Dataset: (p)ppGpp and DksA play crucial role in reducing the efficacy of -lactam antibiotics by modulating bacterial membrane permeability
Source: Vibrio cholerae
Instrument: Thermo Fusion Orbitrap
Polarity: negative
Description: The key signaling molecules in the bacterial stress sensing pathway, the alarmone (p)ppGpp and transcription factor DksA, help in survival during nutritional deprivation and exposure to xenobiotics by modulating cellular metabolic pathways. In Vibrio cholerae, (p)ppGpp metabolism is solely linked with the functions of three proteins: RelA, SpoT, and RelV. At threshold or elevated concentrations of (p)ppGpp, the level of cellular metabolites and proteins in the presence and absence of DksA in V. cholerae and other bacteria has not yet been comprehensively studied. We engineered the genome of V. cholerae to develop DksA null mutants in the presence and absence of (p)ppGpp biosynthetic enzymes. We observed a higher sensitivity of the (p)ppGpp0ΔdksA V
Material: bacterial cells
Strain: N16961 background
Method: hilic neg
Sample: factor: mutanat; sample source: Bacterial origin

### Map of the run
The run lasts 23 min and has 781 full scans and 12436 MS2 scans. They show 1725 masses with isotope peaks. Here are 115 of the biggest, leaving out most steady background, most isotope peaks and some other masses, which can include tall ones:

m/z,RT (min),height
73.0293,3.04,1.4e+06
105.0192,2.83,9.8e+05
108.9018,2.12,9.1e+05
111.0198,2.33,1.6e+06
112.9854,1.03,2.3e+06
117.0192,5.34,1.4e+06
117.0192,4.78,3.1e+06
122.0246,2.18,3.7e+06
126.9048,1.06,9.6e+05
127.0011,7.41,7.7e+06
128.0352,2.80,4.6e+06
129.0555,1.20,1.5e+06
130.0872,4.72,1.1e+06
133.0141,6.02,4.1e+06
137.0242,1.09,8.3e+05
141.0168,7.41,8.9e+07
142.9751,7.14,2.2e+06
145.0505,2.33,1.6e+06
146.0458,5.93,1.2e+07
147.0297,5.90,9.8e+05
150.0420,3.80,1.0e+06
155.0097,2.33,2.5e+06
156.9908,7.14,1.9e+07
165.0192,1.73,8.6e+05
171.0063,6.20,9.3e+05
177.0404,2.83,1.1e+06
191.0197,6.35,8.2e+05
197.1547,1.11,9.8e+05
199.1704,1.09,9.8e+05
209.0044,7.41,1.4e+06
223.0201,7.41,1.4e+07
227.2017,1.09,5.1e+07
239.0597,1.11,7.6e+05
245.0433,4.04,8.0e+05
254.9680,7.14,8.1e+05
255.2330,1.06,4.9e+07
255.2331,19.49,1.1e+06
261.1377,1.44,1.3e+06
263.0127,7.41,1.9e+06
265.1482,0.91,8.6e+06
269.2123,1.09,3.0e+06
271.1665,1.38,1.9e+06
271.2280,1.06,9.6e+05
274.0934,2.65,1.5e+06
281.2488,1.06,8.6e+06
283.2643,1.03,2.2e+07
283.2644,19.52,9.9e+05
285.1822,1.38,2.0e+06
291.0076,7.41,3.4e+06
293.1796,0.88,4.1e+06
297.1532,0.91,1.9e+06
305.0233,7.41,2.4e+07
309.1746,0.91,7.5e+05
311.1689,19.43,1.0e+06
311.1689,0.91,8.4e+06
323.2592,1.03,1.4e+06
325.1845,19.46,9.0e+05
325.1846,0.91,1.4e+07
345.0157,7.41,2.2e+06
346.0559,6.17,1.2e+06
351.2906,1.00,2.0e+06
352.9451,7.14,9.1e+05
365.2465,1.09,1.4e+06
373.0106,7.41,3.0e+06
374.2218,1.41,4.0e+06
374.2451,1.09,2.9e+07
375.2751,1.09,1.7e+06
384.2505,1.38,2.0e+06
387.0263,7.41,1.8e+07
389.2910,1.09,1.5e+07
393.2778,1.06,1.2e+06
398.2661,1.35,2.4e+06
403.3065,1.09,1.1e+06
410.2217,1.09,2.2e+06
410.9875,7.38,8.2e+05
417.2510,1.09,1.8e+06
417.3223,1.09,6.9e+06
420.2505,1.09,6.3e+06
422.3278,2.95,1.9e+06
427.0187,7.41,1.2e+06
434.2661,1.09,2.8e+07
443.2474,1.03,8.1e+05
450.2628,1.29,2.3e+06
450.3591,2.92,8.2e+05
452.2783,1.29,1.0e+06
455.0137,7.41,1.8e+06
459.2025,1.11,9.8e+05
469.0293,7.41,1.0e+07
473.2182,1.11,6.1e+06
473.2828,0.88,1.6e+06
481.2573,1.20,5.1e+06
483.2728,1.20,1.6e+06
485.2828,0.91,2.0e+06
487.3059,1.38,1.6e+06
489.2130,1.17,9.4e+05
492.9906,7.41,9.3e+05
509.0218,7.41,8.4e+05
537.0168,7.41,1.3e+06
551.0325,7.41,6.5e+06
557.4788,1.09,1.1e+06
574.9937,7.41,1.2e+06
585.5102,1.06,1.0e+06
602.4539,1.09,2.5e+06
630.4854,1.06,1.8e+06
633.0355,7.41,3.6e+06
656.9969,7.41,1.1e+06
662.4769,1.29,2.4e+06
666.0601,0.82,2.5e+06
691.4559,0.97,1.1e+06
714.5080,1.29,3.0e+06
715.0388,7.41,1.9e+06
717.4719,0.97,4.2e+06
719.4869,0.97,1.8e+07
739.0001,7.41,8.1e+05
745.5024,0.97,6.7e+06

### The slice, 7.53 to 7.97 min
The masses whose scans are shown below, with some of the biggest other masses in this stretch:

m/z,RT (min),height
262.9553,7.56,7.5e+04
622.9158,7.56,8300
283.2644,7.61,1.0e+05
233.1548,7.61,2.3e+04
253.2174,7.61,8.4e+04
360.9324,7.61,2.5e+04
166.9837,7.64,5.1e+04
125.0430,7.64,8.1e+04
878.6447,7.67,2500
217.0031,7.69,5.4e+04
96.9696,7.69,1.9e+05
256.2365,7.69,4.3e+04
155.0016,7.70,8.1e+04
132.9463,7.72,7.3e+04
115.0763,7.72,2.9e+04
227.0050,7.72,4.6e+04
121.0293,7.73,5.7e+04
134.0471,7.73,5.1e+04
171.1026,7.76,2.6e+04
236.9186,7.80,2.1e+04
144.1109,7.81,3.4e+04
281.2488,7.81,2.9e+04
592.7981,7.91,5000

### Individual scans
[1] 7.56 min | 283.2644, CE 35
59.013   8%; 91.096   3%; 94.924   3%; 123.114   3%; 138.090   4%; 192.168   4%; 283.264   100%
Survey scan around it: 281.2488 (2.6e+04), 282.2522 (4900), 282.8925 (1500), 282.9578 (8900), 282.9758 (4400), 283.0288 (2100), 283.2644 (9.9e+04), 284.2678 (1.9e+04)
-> The ion is C18H35O2-.

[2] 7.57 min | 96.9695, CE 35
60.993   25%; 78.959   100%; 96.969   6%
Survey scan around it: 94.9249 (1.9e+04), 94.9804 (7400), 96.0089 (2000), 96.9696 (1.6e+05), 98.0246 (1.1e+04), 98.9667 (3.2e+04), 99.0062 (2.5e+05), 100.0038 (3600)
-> The ion is H2O4P-. May be an in-source fragment. (p = 0.96).
Peak assignments: 96.969 H2O4P- precursor; 78.959 O3P- (loss of H2O)

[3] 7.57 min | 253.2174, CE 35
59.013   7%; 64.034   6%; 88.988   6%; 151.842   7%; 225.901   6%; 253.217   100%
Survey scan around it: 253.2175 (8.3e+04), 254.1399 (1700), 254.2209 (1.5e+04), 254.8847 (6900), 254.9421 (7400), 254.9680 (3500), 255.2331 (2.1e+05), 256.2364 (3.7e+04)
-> Likely formula C16H30O2 ([M-H]-, ion C16H29O2-).

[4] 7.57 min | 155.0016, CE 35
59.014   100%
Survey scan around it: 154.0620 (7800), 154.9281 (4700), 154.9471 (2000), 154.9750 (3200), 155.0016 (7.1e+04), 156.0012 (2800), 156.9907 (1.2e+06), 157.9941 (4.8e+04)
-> Best ion formula, uncertain: C3H7O5S-. This spectrum alone may not be enough to confirm it. (p = 0.84).
Candidates for C3H8O5S [M-H]-, with the chance of each: LLQ, O=S(=O)(O)CC(O)CO: 0.45; 2,2-dihydroxypropane-1-sulfonic acid, CC(O)(O)CS(=O)(=O)O: 0.03; something else: 0.52
Peak assignments: 59.014 C2H3O2- (loss of CH4O3S)

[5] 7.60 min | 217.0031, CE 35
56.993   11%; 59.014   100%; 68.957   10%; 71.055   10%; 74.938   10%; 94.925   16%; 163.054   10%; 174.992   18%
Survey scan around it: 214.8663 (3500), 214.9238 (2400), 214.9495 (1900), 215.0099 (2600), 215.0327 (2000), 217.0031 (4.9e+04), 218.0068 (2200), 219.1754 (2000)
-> Neutral losses: C2H2O to 174.992. Tentative formulas, best first: C4H11O6P2-, score 0.15. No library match.

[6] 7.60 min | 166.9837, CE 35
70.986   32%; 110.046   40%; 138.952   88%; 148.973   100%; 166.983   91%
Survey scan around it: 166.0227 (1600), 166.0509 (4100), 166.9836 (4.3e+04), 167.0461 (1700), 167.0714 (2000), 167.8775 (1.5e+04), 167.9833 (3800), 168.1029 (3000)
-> Reads as inorganic or metal-containing ion. (p = 0.65)

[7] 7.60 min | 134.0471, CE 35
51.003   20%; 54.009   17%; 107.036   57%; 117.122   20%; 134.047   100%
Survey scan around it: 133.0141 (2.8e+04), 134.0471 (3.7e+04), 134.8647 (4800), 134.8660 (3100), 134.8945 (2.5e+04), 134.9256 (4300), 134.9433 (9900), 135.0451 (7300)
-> The ion is C5H4N5-. (p = 1.00).
Peak assignments: 134.047 C5H4N5- precursor; 107.036 C4H3N4- (loss of HCN)

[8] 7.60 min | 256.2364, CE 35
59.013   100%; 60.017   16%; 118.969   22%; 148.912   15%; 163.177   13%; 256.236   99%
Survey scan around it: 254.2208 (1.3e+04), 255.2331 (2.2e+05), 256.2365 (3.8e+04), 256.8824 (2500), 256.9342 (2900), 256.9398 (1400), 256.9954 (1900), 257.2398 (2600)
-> The ion is C16H31O2-. What was isolated is the M+1 isotope of that ion. (p = 0.96)

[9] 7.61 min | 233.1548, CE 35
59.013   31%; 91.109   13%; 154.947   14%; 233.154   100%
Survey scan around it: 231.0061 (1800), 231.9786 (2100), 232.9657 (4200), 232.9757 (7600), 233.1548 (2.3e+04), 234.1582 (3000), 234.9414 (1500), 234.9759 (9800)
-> The ion is C15H21O2-. (p = 0.96).
Peak assignments: 233.154 C15H21O2- precursor; 59.013 C2H3O2-

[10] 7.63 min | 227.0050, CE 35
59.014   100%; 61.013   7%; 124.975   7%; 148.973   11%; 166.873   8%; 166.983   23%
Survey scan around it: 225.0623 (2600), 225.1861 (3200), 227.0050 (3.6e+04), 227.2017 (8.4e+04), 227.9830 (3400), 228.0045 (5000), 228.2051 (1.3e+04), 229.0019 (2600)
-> Tentative formulas, best first: C6H11O5S2-, score 0.68. If right, neutral C6H12O5S2, [M-H]-. If C6H11O5S2-: fragments: 166.983 C4H7O3S2-, 148.973 C4H5O2S2-, 59.014 C2H3O2-. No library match. The spectrum may be mixed.

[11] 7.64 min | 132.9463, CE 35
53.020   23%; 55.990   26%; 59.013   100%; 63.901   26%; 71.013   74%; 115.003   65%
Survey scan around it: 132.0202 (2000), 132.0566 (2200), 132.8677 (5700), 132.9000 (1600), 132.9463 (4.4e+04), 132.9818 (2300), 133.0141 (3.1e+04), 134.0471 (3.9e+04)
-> No formula scored well. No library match.

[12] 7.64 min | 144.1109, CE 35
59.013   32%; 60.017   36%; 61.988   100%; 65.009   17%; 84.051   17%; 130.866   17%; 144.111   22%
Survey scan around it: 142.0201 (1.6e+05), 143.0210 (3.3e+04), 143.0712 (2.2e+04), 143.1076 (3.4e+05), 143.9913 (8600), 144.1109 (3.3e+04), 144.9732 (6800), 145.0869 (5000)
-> The ion is C8H15O2-. What was isolated is the M+1 isotope of that ion.

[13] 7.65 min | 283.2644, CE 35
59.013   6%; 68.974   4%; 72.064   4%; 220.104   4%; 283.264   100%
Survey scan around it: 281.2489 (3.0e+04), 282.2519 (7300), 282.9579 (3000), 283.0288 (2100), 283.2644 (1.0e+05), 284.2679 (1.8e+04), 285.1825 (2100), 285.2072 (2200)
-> The ion is C18H35O2-.

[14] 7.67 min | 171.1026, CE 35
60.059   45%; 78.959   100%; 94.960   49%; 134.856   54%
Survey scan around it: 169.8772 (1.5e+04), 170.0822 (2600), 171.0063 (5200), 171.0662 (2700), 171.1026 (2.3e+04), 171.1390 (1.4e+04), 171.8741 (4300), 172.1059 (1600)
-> The ion is C9H15O3-. Some main peaks are unassigned, so the spectrum may be mixed.

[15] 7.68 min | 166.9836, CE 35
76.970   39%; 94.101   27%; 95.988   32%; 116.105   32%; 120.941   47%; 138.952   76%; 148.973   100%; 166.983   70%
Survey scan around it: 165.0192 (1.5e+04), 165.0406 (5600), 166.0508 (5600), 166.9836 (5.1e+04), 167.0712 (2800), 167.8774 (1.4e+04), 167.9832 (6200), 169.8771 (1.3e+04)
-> Reads as inorganic or metal-containing ion. (p = 0.80)

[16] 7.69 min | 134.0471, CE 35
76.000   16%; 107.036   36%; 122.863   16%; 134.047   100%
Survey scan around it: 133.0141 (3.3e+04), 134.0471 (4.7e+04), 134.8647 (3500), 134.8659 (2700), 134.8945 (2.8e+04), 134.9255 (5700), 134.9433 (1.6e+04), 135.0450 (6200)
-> The ion is C5H4N5-. (p = 1.00).
Peak assignments: 134.047 C5H4N5- precursor; 107.036 C4H3N4- (loss of HCN)

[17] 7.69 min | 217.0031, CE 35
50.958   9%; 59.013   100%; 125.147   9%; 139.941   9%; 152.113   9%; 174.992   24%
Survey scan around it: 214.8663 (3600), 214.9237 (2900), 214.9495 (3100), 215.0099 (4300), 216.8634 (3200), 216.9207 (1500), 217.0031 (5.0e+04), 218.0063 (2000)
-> Neutral losses: C2H2O to 174.992. Tentative formulas, best first: C4H11O6P2-, score 0.10. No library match.

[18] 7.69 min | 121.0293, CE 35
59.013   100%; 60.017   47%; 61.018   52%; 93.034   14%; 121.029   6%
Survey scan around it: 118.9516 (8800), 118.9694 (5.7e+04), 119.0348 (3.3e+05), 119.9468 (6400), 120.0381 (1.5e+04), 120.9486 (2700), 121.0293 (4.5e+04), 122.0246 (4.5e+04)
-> Likely formula C7H6O2 ([M-H]-, ion C7H5O2-).

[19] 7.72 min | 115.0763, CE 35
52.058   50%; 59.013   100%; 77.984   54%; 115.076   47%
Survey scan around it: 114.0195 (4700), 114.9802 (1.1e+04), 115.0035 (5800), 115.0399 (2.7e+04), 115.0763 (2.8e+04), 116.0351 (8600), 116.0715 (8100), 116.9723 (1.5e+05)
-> The ion is C6H11O2-. The spectrum may be mixed.

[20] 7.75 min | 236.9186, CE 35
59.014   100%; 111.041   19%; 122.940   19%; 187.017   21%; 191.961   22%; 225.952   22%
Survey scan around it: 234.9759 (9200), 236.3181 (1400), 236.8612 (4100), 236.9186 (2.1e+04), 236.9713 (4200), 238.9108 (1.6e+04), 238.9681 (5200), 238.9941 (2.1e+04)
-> Best ion formula, uncertain: C7H3Cl2O3S-.

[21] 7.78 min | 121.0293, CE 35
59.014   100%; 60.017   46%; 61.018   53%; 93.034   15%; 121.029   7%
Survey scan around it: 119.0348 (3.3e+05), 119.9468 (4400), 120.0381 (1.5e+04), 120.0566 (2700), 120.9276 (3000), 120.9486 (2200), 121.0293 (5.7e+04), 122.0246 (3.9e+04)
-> Likely formula C7H6O2 ([M-H]-, ion C7H5O2-).

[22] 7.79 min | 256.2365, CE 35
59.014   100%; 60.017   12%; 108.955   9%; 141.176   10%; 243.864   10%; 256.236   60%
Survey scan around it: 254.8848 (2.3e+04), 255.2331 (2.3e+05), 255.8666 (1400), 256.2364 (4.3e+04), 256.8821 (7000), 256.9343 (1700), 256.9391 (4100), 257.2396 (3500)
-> Likely formula C16H32O2 ([M-H]-, ion C16H31O2-). What was isolated is the M+1 isotope of that ion. (p = 0.74)

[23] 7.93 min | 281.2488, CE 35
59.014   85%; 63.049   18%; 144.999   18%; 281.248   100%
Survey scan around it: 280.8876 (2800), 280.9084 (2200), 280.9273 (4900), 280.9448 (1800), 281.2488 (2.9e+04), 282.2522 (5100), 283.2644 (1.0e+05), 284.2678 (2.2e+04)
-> The ion is C18H33O2-. (p = 0.90).
Candidates for C18H34O2 [M-H]-, with the chance of each: 11E-Hexadecenyl acetate, CCCCC=CCCCCCCCCCCOC(C)=O: 0.09; 7-Hexadecenyl acetate, CCCCCCCCC=CCCCCCCOC(C)=O: 0.06; 9E-hexadecenyl acetate, CCCCCCC=CCCCCCCCCOC(C)=O: 0.03; something else: 0.82
Peak assignments: 281.248 C18H33O2- precursor; 59.014 C2H3O2-

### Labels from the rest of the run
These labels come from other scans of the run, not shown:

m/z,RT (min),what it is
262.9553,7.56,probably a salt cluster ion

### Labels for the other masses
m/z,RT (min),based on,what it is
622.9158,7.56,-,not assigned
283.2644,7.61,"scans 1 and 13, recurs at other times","probably C18H35O2- (perhaps background, or a peak's tail)"
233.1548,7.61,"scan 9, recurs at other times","C15H21O2- (perhaps background, or a peak's tail)"
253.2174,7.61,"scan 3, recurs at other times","probably C16H30O2 [M-H]- (perhaps background, or a peak's tail)"
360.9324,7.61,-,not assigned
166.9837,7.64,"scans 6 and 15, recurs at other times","probably an inorganic or metal-containing ion (perhaps background, or a peak's tail)"
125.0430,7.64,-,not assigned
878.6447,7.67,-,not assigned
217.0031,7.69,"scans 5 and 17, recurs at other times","not assigned (perhaps background, or a peak's tail)"
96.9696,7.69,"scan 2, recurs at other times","probably H2O4P- (perhaps background, or a peak's tail)"
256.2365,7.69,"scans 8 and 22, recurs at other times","perhaps an isotope peak of C16H31O2- (perhaps background, or a peak's tail)"
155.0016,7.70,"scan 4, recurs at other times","tentatively C3H7O5S- (perhaps background, or a peak's tail)"
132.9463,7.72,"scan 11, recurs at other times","not assigned (perhaps background, or a peak's tail)"
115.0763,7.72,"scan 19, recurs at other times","probably C6H11O2- (the spectrum may be mixed) (perhaps background, or a peak's tail)"
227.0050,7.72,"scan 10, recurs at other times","not assigned (perhaps background, or a peak's tail)"
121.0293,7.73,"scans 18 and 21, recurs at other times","probably C7H6O2 [M-H]- (perhaps background, or a peak's tail)"
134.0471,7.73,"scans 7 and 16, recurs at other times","C5H4N5- (perhaps background, or a peak's tail)"
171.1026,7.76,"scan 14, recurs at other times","probably C9H15O3- (the spectrum may be mixed) (perhaps background, or a peak's tail)"
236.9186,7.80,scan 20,tentatively C7H3Cl2O3S-
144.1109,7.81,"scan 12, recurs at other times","perhaps an isotope peak of C8H15O2- (perhaps background, or a peak's tail)"
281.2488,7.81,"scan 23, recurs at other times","C18H33O2- (perhaps background, or a peak's tail)"
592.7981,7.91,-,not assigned